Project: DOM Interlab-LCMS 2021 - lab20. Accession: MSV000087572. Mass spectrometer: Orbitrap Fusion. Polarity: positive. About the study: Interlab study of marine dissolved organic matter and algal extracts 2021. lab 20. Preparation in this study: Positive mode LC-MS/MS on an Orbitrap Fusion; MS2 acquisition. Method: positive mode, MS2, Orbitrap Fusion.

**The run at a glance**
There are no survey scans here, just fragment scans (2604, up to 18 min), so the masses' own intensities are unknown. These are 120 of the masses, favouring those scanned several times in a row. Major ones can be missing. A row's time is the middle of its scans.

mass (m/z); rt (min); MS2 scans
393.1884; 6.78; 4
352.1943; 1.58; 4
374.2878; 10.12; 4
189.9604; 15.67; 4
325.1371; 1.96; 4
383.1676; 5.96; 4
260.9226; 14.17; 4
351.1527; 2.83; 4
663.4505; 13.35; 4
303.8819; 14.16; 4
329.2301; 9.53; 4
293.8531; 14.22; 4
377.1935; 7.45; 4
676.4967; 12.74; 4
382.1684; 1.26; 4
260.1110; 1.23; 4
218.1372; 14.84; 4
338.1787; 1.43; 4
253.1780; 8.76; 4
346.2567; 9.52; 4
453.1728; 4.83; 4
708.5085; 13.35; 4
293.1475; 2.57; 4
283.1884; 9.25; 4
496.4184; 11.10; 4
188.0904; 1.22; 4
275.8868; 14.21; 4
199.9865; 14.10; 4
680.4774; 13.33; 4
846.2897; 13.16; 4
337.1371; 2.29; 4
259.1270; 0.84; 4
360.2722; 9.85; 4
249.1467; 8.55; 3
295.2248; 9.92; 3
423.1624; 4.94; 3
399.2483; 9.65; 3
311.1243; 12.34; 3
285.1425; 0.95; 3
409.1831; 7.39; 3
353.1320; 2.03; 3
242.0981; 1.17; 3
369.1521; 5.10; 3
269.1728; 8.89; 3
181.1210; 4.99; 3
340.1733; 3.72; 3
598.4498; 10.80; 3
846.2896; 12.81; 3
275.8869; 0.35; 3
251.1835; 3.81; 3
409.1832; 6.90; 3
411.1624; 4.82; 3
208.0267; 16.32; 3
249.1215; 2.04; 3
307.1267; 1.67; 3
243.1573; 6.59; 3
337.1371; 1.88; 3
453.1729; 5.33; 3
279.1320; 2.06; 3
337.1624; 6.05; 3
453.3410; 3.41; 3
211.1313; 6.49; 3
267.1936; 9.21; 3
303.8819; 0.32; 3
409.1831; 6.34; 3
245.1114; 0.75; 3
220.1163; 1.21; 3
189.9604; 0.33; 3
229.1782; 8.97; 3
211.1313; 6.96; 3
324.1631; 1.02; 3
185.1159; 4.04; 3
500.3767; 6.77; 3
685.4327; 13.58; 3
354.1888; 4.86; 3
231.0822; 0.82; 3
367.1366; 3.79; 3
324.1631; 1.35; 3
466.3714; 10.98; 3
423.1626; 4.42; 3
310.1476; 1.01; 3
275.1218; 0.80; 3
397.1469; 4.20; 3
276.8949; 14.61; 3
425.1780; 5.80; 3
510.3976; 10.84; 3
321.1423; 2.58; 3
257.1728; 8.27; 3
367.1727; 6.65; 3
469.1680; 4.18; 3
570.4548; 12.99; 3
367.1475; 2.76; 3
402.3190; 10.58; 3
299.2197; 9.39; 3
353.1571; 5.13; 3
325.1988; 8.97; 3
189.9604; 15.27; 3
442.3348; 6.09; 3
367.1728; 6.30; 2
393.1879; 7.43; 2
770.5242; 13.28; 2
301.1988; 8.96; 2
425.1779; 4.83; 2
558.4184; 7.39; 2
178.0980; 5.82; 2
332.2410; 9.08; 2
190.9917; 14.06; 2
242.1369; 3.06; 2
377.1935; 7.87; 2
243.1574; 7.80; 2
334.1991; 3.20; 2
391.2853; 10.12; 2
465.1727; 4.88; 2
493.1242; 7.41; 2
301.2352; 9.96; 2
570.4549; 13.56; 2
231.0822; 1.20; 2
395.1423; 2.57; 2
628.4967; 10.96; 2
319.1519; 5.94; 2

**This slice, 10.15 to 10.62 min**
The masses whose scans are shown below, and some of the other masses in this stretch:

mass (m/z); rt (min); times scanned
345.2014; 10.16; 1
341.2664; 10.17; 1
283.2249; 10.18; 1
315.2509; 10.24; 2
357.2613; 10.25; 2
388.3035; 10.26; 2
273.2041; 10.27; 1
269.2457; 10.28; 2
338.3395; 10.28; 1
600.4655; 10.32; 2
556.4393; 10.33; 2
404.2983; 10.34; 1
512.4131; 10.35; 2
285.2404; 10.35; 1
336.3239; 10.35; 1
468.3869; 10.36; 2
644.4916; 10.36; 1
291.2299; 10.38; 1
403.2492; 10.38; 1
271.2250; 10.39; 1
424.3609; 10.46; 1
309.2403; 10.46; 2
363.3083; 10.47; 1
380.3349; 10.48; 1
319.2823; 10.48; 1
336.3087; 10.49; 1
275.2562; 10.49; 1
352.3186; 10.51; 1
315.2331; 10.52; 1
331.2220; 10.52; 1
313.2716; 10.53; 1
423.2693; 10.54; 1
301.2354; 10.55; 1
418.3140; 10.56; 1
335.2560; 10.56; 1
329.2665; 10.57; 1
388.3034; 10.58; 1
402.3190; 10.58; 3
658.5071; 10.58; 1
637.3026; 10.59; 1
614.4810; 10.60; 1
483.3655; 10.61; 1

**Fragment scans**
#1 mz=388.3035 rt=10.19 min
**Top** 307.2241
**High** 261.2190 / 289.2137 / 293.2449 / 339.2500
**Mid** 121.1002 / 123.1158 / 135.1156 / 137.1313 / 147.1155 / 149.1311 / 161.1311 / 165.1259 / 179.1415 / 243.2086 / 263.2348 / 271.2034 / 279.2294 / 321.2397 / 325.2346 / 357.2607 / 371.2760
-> The ion is C21H42NO5+.
Fragment ions:
  m/z 371.2760 C21H39O5+ (loss of NH3)
  m/z 357.2607 C20H37O5+ (loss of CH5N)
  m/z 339.2500 C20H35O4+
  m/z 325.2346 C19H33O4+
  m/z 321.2397 C20H33O3+
  m/z 307.2241 C19H31O3+
  m/z 293.2449 C19H33O2+
  m/z 289.2137 C19H29O2+
  m/z 279.2294 C18H31O2+
  m/z 271.2034 C19H27O+
  m/z 263.2348 C18H31O+
  m/z 261.2190 C18H29O+
  m/z 243.2086 C18H27+
  m/z 179.1415 C12H19O+
  m/z 165.1259 C11H17O+
  m/z 161.1311 C12H17+
  m/z 149.1311 C11H17+
  m/z 147.1155 C11H15+
  m/z 137.1313 C10H17+
  m/z 135.1156 C10H15+
  m/z 123.1158 C9H15+
  m/z 121.1002 C9H13+

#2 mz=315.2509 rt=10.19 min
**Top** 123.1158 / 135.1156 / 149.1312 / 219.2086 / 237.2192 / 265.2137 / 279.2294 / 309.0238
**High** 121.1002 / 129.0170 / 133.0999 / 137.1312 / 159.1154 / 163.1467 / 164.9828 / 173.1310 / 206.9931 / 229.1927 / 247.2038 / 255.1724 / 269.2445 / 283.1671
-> Ion C18H35O4+, likely [M+H]+ of C18H34O4; structure open.
Fragment ions:
  m/z 279.2294 C18H31O2+ (loss of 2 H2O)
  m/z 269.2445 C17H33O2+ (loss of CH2O2)
  m/z 265.2137 C17H29O2+
  m/z 247.2038 C17H27O+
  m/z 237.2192 C16H29O+ (loss of C2H6O3)
  m/z 229.1927 C17H25+
  m/z 219.2086 C16H27+
  m/z 173.1310 C13H17+
  m/z 163.1467 C12H19+
  m/z 159.1154 C12H15+
  m/z 149.1312 C11H17+
  m/z 137.1312 C10H17+
  m/z 135.1156 C10H15+
  m/z 133.0999 C10H13+
  m/z 123.1158 C9H15+
  m/z 121.1002 C9H13+

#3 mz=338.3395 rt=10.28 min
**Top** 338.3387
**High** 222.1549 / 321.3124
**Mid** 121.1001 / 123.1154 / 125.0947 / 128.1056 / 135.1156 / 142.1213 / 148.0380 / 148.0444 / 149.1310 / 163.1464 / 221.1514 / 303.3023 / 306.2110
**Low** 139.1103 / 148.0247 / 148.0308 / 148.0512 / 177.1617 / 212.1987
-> Likely the lipid FA 22:1 amide (C22H43NO, [M+H]+).
Fragment ions:
  m/z 338.3387 C22H44NO+ (precursor)
  m/z 321.3124 C22H41O+ (loss of NH3)
  m/z 303.3023 C22H39+ (loss of H2O + NH3)
  m/z 212.1987 C13H26NO+
  m/z 177.1617 C13H21+
  m/z 163.1464 C12H19+
  m/z 149.1310 C11H17+
  m/z 142.1213 C8H16NO+
  m/z 139.1103 C9H15O+
  m/z 135.1156 C10H15+
  m/z 128.1056 C7H14NO+
  m/z 125.0947 C8H13O+
  m/z 123.1154 C9H15+
  m/z 121.1001 C9H13+

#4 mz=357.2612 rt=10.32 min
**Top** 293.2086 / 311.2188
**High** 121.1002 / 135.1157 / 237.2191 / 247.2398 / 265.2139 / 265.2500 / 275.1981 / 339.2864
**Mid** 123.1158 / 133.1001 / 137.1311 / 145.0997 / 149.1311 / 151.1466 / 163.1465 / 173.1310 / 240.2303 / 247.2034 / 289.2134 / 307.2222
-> Ion C20H37O5+, likely [M+H]+ of C20H36O5; structure open.
Fragment ions:
  m/z 311.2188 C18H31O4+ (loss of C2H6O)
  m/z 293.2086 C18H29O3+
  m/z 289.2134 C19H29O2+
  m/z 275.1981 C18H27O2+
  m/z 265.2500 C18H33O+ (loss of C2H4O4)
  m/z 265.2139 C17H29O2+ (loss of C3H8O3)
  m/z 247.2398 C18H31+
  m/z 247.2034 C17H27O+
  m/z 237.2191 C16H29O+
  m/z 173.1310 C13H17+
  m/z 163.1465 C12H19+
  m/z 151.1466 C11H19+
  m/z 149.1311 C11H17+
  m/z 145.0997 C11H13+
  m/z 137.1311 C10H17+
  m/z 135.1157 C10H15+
  m/z 133.1001 C10H13+
  m/z 123.1158 C9H15+
  m/z 121.1002 C9H13+

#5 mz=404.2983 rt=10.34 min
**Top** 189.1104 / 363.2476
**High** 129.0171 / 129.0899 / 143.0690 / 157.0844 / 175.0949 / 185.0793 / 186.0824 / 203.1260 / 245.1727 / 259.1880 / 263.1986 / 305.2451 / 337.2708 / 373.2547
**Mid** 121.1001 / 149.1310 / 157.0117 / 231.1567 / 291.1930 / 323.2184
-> Mass differences fit CH5N to 373.2547. Fragments with one fitting formula: 157.0844 C8H13O3+, 157.0117 C6H5O5+, 149.1310 C11H17+, 143.0690 C7H11O3+, 129.0899 C7H13O2+, 129.0171 C5H5O4+, 121.1001 C9H13+. No formula scored well. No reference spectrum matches.

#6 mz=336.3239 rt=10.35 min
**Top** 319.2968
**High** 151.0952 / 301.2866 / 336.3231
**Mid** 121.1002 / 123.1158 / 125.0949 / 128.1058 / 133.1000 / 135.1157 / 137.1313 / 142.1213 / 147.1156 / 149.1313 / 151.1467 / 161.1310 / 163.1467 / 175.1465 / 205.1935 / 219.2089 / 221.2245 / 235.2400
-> The ion is C22H42NO+.
Fragment ions:
  m/z 336.3231 C22H42NO+ (precursor)
  m/z 319.2968 C22H39O+ (loss of NH3)
  m/z 301.2866 C22H37+ (loss of H2O + NH3)
  m/z 235.2400 C17H31+
  m/z 221.2245 C16H29+
  m/z 219.2089 C16H27+
  m/z 205.1935 C15H25+
  m/z 175.1465 C13H19+
  m/z 163.1467 C12H19+
  m/z 161.1310 C12H17+
  m/z 151.1467 C11H19+
  m/z 149.1313 C11H17+
  m/z 147.1156 C11H15+
  m/z 142.1213 C8H16NO+
  m/z 137.1313 C10H17+
  m/z 135.1157 C10H15+
  m/z 133.1000 C10H13+
  m/z 128.1058 C7H14NO+
  m/z 125.0949 C8H13O+
  m/z 123.1158 C9H15+
  m/z 121.1002 C9H13+

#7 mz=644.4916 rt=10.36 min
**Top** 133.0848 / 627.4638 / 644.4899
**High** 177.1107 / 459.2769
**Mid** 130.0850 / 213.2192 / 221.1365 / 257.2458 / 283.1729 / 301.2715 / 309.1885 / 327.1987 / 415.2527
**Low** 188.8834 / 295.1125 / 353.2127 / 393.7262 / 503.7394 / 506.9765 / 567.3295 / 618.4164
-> Tentatively CCCCCCCCCCCCOCCOCCOCCOCCOCCOCCOCCOCCOCCOCCO or a related isomer (C32H66O11, [M+NH4]+).
Fragment ions:
  m/z 644.4899 C32H70NO11+ (precursor)
  m/z 627.4638 C32H67O11+ (loss of NH3)
  m/z 459.2769 C20H43O11+
  m/z 327.1987 C14H31O8+
  m/z 309.1885 C14H29O7+
  m/z 301.2715 C18H37O3+
  m/z 283.1729 C12H27O7+
  m/z 257.2458 C16H33O2+
  m/z 221.1365 C10H21O5+
  m/z 213.2192 C14H29O+
  m/z 177.1107 C8H17O4+
  m/z 133.0848 C6H13O3+

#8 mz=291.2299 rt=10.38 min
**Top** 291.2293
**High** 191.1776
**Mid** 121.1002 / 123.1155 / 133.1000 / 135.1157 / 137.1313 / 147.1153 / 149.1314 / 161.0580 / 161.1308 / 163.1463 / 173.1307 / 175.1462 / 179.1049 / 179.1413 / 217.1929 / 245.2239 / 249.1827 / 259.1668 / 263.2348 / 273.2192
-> The ion is C19H31O2+.
Fragment ions:
  m/z 291.2293 C19H31O2+ (precursor)
  m/z 273.2192 C19H29O+ (loss of H2O)
  m/z 263.2348 C18H31O+ (loss of CO)
  m/z 249.1827 C16H25O2+ (loss of C3H6)
  m/z 245.2239 C18H29+ (loss of CH2O2)
  m/z 217.1929 C16H25+ (loss of C3H6O2)
  m/z 191.1776 C14H23+
  m/z 179.1413 C12H19O+
  m/z 179.1049 C11H15O2+
  m/z 175.1462 C13H19+
  m/z 173.1307 C13H17+
  m/z 163.1463 C12H19+
  m/z 161.1308 C12H17+
  m/z 149.1314 C11H17+
  m/z 147.1153 C11H15+
  m/z 137.1313 C10H17+
  m/z 135.1157 C10H15+
  m/z 133.1000 C10H13+
  m/z 123.1155 C9H15+
  m/z 121.1002 C9H13+

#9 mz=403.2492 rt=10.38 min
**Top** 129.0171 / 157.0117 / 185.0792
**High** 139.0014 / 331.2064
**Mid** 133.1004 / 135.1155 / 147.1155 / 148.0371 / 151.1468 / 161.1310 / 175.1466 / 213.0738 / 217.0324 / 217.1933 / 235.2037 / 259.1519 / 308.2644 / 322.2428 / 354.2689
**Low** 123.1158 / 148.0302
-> Fragments with one fitting formula: 161.1310 C12H17+, 157.0117 C6H5O5+, 151.1468 C11H19+, 147.1155 C11H15+, 135.1155 C10H15+, 133.1004 C10H13+, 129.0171 C5H5O4+. No formula scored well. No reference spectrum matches.

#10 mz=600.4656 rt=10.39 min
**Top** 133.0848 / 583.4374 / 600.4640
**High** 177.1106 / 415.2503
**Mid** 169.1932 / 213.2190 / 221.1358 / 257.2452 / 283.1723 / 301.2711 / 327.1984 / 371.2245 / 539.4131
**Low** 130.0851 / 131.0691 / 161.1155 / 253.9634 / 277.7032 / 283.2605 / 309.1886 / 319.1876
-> Likely Polidocanol, CCCCCCCCCCCCOCCOCCOCCOCCOCCOCCOCCOCCOCCO or a close isomer (C30H62O10, [M+NH4]+).
Fragment ions:
  m/z 600.4640 C30H66NO10+ (precursor)
  m/z 583.4374 C30H63O10+ (loss of NH3)
  m/z 415.2503 C18H39O10+
  m/z 371.2245 C16H35O9+
  m/z 327.1984 C14H31O8+
  m/z 301.2711 C18H37O3+
  m/z 283.2605 C18H35O2+
  m/z 283.1723 C12H27O7+
  m/z 257.2452 C16H33O2+
  m/z 221.1358 C10H21O5+
  m/z 213.2190 C14H29O+
  m/z 177.1106 C8H17O4+
  m/z 169.1932 C12H25+
  m/z 133.0848 C6H13O3+

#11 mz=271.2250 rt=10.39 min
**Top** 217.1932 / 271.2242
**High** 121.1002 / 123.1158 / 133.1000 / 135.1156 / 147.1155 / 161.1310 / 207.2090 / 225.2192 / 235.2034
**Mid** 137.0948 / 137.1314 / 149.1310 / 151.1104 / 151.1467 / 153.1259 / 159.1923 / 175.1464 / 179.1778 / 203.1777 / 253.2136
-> The ion is C16H31O3+.
Fragment ions:
  m/z 271.2242 C16H31O3+ (precursor)
  m/z 253.2136 C16H29O2+ (loss of H2O)
  m/z 235.2034 C16H27O+ (loss of 2 H2O)
  m/z 225.2192 C15H29O+ (loss of CH2O2)
  m/z 217.1932 C16H25+ (loss of 3 H2O)
  m/z 207.2090 C15H27+ (loss of CH2O2 + H2O)
  m/z 203.1777 C15H23+
  m/z 179.1778 C13H23+ (loss of C3H8O3)
  m/z 175.1464 C13H19+
  m/z 153.1259 C10H17O+
  m/z 151.1467 C11H19+
  m/z 149.1310 C11H17+
  m/z 147.1155 C11H15+
  m/z 137.1314 C10H17+
  m/z 137.0948 C9H13O+
  m/z 135.1156 C10H15+
  m/z 133.1000 C10H13+
  m/z 123.1158 C9H15+
  m/z 121.1002 C9H13+

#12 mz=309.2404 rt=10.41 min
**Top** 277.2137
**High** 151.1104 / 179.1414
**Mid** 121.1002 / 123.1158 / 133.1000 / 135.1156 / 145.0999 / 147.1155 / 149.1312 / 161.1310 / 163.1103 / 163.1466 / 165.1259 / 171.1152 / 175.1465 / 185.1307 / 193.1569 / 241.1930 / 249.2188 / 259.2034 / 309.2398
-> The ion is C19H33O3+.
Fragment ions:
  m/z 309.2398 C19H33O3+ (precursor)
  m/z 277.2137 C18H29O2+ (loss of CH4O)
  m/z 259.2034 C18H27O+
  m/z 249.2188 C17H29O+ (loss of C2H4O2)
  m/z 241.1930 C18H25+
  m/z 193.1569 C13H21O+
  m/z 179.1414 C12H19O+
  m/z 175.1465 C13H19+
  m/z 165.1259 C11H17O+
  m/z 163.1466 C12H19+
  m/z 163.1103 C11H15O+
  m/z 161.1310 C12H17+
  m/z 151.1104 C10H15O+
  m/z 149.1312 C11H17+
  m/z 147.1155 C11H15+
  m/z 145.0999 C11H13+
  m/z 135.1156 C10H15+
  m/z 133.1000 C10H13+
  m/z 123.1158 C9H15+
  m/z 121.1002 C9H13+

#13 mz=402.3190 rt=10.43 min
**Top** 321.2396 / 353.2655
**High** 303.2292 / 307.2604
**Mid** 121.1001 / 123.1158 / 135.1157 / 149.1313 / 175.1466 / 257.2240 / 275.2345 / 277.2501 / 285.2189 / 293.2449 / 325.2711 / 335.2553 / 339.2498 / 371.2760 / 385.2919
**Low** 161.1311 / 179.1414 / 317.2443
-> Ion C22H44NO5+, likely [M+NH4]+ of C22H40O5; structure open.
Fragment ions:
  m/z 385.2919 C22H41O5+ (loss of NH3)
  m/z 371.2760 C21H39O5+ (loss of CH5N)
  m/z 353.2655 C21H37O4+
  m/z 339.2498 C20H35O4+
  m/z 335.2553 C21H35O3+
  m/z 325.2711 C20H37O3+ (loss of C2H7NO2)
  m/z 321.2396 C20H33O3+
  m/z 317.2443 C21H33O2+
  m/z 307.2604 C20H35O2+
  m/z 303.2292 C20H31O2+
  m/z 293.2449 C19H33O2+
  m/z 285.2189 C20H29O+
  m/z 277.2501 C19H33O+
  m/z 275.2345 C19H31O+
  m/z 257.2240 C19H29+
  m/z 179.1414 C12H19O+
  m/z 175.1466 C13H19+
  m/z 161.1311 C12H17+
  m/z 149.1313 C11H17+
  m/z 135.1157 C10H15+
  m/z 123.1158 C9H15+
  m/z 121.1001 C9H13+

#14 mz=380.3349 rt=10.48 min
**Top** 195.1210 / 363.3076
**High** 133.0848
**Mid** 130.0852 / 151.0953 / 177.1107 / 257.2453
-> Likely 3,6,9,12-Tetraoxatetracosan-1-ol, CCCCCCCCCCCCOCCOCCOCCOCCO or a close isomer (C20H42O5, [M+NH4]+).
Fragment ions:
  m/z 363.3076 C20H43O5+ (loss of NH3)
  m/z 195.1210 C8H19O5+
  m/z 151.0953 C6H15O4+

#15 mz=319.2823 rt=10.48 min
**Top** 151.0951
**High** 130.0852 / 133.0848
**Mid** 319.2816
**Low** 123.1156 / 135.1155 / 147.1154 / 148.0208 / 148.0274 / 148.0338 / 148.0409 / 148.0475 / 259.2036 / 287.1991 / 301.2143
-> Ion C18H39O4+, likely [M+H]+ of C18H38O4; structure open.
Candidates for C18H38O4 [M+H]+, with the chance of each:
  Triethylene Glycol Monododecyl Ether, CCCCCCCCCCCCOCCOCCOCCO 15%
  something else 85%
Fragment ions:
  m/z 319.2816 C18H39O4+ (precursor)
  m/z 151.0951 C6H15O4+

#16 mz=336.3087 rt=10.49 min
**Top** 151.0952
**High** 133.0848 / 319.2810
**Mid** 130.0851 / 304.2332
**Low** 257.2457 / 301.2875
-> Comes out with scan 15, and together they fit one molecule, C18H38O4, as [M+H]+ there and [M+NH4]+ here. Likely Triethylene Glycol Monododecyl Ether, CCCCCCCCCCCCOCCOCCOCCO or a close isomer (C18H38O4, [M+NH4]+).
Fragment ions:
  m/z 319.2810 C18H39O4+ (loss of NH3)
  m/z 151.0952 C6H15O4+

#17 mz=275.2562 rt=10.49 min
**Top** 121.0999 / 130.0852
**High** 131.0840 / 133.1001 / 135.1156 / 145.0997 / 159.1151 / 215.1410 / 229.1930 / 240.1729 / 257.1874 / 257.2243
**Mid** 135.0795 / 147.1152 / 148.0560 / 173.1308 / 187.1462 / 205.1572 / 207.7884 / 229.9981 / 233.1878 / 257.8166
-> No formula scored well. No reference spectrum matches.

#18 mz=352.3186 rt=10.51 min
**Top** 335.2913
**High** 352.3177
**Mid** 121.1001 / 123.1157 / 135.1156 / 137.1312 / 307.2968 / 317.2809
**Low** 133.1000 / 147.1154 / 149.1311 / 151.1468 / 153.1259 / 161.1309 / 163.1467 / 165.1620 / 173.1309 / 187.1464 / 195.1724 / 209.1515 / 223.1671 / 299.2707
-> The ion is C22H42NO2+.
Fragment ions:
  m/z 352.3177 C22H42NO2+ (precursor)
  m/z 335.2913 C22H39O2+ (loss of NH3)
  m/z 317.2809 C22H37O+ (loss of H2O + NH3)
  m/z 307.2968 C21H39O+ (loss of CH3NO)
  m/z 161.1309 C12H17+
  m/z 153.1259 C10H17O+
  m/z 149.1311 C11H17+
  m/z 137.1312 C10H17+
  m/z 135.1156 C10H15+
  m/z 123.1157 C9H15+
  m/z 121.1001 C9H13+

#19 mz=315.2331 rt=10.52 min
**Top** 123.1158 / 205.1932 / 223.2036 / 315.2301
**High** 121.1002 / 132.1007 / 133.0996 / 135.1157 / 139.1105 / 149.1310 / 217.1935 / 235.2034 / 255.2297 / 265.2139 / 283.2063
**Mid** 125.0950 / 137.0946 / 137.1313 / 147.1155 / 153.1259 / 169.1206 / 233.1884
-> Mass differences fit CH4O to 283.2063. Fragments with one fitting formula: 169.1206 C10H17O2+, 153.1259 C10H17O+, 139.1105 C9H15O+, 137.1313 C10H17+, 125.0950 C8H13O+, 123.1158 C9H15+. No formula scored well. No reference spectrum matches.

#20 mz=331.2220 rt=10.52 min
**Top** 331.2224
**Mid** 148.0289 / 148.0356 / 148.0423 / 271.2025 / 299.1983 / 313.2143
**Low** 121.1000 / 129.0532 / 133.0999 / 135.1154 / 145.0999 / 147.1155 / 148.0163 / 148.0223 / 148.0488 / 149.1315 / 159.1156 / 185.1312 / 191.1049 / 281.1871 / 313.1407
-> The ion is C19H32NaO3+. Another ion of the same compound would help confirm this.

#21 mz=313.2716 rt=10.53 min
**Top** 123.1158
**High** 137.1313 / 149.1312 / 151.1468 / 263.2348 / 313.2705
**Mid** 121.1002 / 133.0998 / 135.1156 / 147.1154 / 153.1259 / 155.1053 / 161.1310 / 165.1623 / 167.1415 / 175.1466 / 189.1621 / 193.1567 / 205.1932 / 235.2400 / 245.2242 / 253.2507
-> Ion C19H37O3+, likely [M+H]+ of C19H36O3; structure open.
Fragment ions:
  m/z 313.2705 C19H37O3+ (precursor)
  m/z 263.2348 C18H31O+
  m/z 253.2507 C17H33O+ (loss of C2H4O2)
  m/z 245.2242 C18H29+
  m/z 235.2400 C17H31+ (loss of C2H6O3)
  m/z 167.1415 C11H19O+
  m/z 165.1623 C12H21+
  m/z 161.1310 C12H17+
  m/z 155.1053 C9H15O2+
  m/z 153.1259 C10H17O+
  m/z 151.1468 C11H19+
  m/z 149.1312 C11H17+
  m/z 147.1154 C11H15+
  m/z 137.1313 C10H17+
  m/z 135.1156 C10H15+
  m/z 133.0998 C10H13+
  m/z 123.1158 C9H15+
  m/z 121.1002 C9H13+

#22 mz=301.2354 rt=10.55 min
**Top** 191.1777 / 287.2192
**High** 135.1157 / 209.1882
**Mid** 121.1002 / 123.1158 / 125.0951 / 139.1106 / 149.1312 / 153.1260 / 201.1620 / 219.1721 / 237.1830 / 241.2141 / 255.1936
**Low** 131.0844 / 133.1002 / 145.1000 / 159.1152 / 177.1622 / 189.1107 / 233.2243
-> Ion C17H33O4+, likely [M+H]+ of C17H32O4; structure open.
Fragment ions:
  m/z 287.2192 C16H31O4+ (loss of CH2)
  m/z 255.1936 C15H27O3+ (loss of C2H6O)
  m/z 241.2141 C15H29O2+ (loss of C2H4O2)
  m/z 237.1830 C15H25O2+
  m/z 219.1721 C15H23O+
  m/z 209.1882 C14H25O+ (loss of C3H8O3)
  m/z 201.1620 C15H21+
  m/z 191.1777 C14H23+
  m/z 153.1260 C10H17O+
  m/z 149.1312 C11H17+
  m/z 145.1000 C11H13+
  m/z 139.1106 C9H15O+
  m/z 135.1157 C10H15+
  m/z 133.1002 C10H13+
  m/z 125.0951 C8H13O+
  m/z 123.1158 C9H15+
  m/z 121.1002 C9H13+

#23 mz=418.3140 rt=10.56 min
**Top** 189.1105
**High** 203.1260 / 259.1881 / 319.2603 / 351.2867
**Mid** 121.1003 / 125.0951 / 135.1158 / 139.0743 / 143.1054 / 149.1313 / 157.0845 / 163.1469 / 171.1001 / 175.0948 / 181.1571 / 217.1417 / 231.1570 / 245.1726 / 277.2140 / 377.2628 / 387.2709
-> Best ion formula, uncertain: C22H44NO6+.
Fragment ions:
  m/z 387.2709 C21H39O6+ (loss of CH5N)
  m/z 319.2603 C21H35O2+
  m/z 259.1881 C14H27O4+
  m/z 245.1726 C13H25O4+
  m/z 231.1570 C12H23O4+
  m/z 217.1417 C11H21O4+
  m/z 203.1260 C10H19O4+
  m/z 189.1105 C9H17O4+
  m/z 181.1571 C12H21O+
  m/z 175.0948 C8H15O4+
  m/z 171.1001 C9H15O3+
  m/z 163.1469 C12H19+
  m/z 157.0845 C8H13O3+
  m/z 149.1313 C11H17+
  m/z 143.1054 C8H15O2+
  m/z 139.0743 C8H11O2+
  m/z 135.1158 C10H15+
  m/z 125.0951 C8H13O+
  m/z 121.1003 C9H13+

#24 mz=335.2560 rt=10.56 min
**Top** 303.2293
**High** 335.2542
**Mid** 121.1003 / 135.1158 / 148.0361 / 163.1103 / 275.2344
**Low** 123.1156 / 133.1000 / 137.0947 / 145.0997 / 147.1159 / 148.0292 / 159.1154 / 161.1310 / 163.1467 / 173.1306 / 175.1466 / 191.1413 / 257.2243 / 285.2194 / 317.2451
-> The ion is C21H35O3+.
Fragment ions:
  m/z 335.2542 C21H35O3+ (precursor)
  m/z 317.2451 C21H33O2+ (loss of H2O)
  m/z 303.2293 C20H31O2+ (loss of CH4O)
  m/z 285.2194 C20H29O+
  m/z 275.2344 C19H31O+ (loss of C2H4O2)
  m/z 257.2243 C19H29+ (loss of C2H6O3)
  m/z 191.1413 C13H19O+
  m/z 163.1103 C11H15O+
  m/z 147.1159 C11H15+
  m/z 145.0997 C11H13+
  m/z 135.1158 C10H15+
  m/z 133.1000 C10H13+
  m/z 121.1003 C9H13+

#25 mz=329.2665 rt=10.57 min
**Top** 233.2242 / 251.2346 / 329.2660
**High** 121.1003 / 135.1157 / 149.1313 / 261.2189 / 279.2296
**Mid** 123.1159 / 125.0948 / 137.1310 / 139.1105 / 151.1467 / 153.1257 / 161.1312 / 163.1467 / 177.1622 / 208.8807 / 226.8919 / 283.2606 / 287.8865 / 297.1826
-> Ion C19H37O4+, likely [M+H]+ of C19H36O4; structure open.
Fragment ions:
  m/z 329.2660 C19H37O4+ (precursor)
  m/z 283.2606 C18H35O2+ (loss of CH2O2)
  m/z 279.2296 C18H31O2+
  m/z 261.2189 C18H29O+
  m/z 251.2346 C17H31O+ (loss of C2H6O3)
  m/z 233.2242 C17H29+
  m/z 177.1622 C13H21+
  m/z 163.1467 C12H19+
  m/z 161.1312 C12H17+
  m/z 153.1257 C10H17O+
  m/z 151.1467 C11H19+
  m/z 149.1313 C11H17+
  m/z 139.1105 C9H15O+
  m/z 137.1310 C10H17+
  m/z 135.1157 C10H15+
  m/z 125.0948 C8H13O+
  m/z 123.1159 C9H15+
  m/z 121.1003 C9H13+

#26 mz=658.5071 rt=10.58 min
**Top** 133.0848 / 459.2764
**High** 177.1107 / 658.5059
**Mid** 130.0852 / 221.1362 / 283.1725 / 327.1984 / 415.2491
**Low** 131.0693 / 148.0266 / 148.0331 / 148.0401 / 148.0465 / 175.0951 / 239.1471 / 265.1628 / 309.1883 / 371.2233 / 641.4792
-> Ion C33H72NO11+, likely [M+NH4]+ of C33H68O11; structure open.
Candidates for C33H68O11 [M+NH4]+, with the chance of each:
  CCCCCCCCCCCC(C)OCCOCCOCCOCCOCCOCCOCCOCCOCCOCCO 13%
  C13-Alcohol-10-ethoxylate, CCCCCCCCCCCCCOCCOCCOCCOCCOCCOCCOCCOCCOCCOCCO 11%
  something else 76%
Fragment ions:
  m/z 658.5059 C33H72NO11+ (precursor)
  m/z 641.4792 C33H69O11+ (loss of NH3)
  m/z 459.2764 C20H43O11+
  m/z 415.2491 C18H39O10+
  m/z 371.2233 C16H35O9+
  m/z 327.1984 C14H31O8+
  m/z 283.1725 C12H27O7+
  m/z 221.1362 C10H21O5+
  m/z 177.1107 C8H17O4+
  m/z 133.0848 C6H13O3+

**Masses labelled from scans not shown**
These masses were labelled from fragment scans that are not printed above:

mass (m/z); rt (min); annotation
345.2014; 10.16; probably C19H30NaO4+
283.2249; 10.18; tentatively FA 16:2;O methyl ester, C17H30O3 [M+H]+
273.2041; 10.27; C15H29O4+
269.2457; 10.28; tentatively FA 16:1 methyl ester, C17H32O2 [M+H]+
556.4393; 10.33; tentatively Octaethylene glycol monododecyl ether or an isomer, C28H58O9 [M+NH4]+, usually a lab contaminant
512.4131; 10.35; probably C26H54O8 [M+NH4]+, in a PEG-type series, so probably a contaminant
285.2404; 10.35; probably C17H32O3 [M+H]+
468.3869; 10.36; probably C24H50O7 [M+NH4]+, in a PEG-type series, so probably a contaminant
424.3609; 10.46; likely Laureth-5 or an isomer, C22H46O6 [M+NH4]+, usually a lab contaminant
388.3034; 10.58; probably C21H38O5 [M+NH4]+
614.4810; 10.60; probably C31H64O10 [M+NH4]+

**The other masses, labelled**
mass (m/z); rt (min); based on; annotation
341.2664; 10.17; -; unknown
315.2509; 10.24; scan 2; probably C18H34O4 [M+H]+
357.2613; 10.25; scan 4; probably C20H36O5 [M+H]+
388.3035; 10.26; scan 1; C21H42NO5+
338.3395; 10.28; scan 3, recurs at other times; likely FA 22:1 amide, C22H43NO [M+H]+, usually a lab contaminant (perhaps background, or a peak's tail)
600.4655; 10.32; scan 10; likely Polidocanol or an isomer, C30H62O10 [M+NH4]+, usually a lab contaminant
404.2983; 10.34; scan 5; unknown
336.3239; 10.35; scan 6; C22H42NO+
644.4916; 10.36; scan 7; tentatively CCCCCCCCCCCCOCCOCCOCCOCCOCCOCCOCCOCCOCCOCCO or an isomer, C32H66O11 [M+NH4]+, usually a lab contaminant
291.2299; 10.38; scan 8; C19H31O2+
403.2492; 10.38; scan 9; unknown
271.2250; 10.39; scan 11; C16H31O3+
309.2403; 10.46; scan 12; C19H33O3+
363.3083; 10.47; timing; probably [M+H]+ of the molecule that gives 380.3349 (likely 3,6,9,12-Tetraoxatetracosan-1-ol or an isomer), usually a lab contaminant
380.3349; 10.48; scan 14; likely 3,6,9,12-Tetraoxatetracosan-1-ol or an isomer, C20H42O5 [M+NH4]+, usually a lab contaminant
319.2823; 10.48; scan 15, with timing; probably [M+H]+ of the molecule that gives 336.3087 (likely Triethylene Glycol Monododecyl Ether or an isomer), usually a lab contaminant
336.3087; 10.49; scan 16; likely Triethylene Glycol Monododecyl Ether or an isomer, C18H38O4 [M+NH4]+, usually a lab contaminant
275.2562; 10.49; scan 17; unknown
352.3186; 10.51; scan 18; C22H42NO2+
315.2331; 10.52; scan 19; unknown
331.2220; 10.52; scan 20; probably C19H32NaO3+
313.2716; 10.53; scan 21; probably C19H36O3 [M+H]+
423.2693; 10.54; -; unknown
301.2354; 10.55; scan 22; probably C17H32O4 [M+H]+
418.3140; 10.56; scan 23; tentatively C22H44NO6+
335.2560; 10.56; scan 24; C21H35O3+
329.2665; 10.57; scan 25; probably C19H36O4 [M+H]+
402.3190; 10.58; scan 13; probably C22H40O5 [M+NH4]+
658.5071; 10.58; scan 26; probably C33H68O11 [M+NH4]+
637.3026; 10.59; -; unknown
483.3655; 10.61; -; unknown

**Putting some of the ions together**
- At 10.48 min, 2 masses probably come from one molecule, likely 3,6,9,12-Tetraoxatetracosan-1-ol or an isomer (C20H42O5), usually a lab contaminant: 380.3349 [M+NH4]+ and 363.3083 [M+H]+.
- At 10.49 min, 2 masses probably come from one molecule, likely Triethylene Glycol Monododecyl Ether or an isomer (C18H38O4), usually a lab contaminant: 336.3087 [M+NH4]+ and 319.2823 [M+H]+.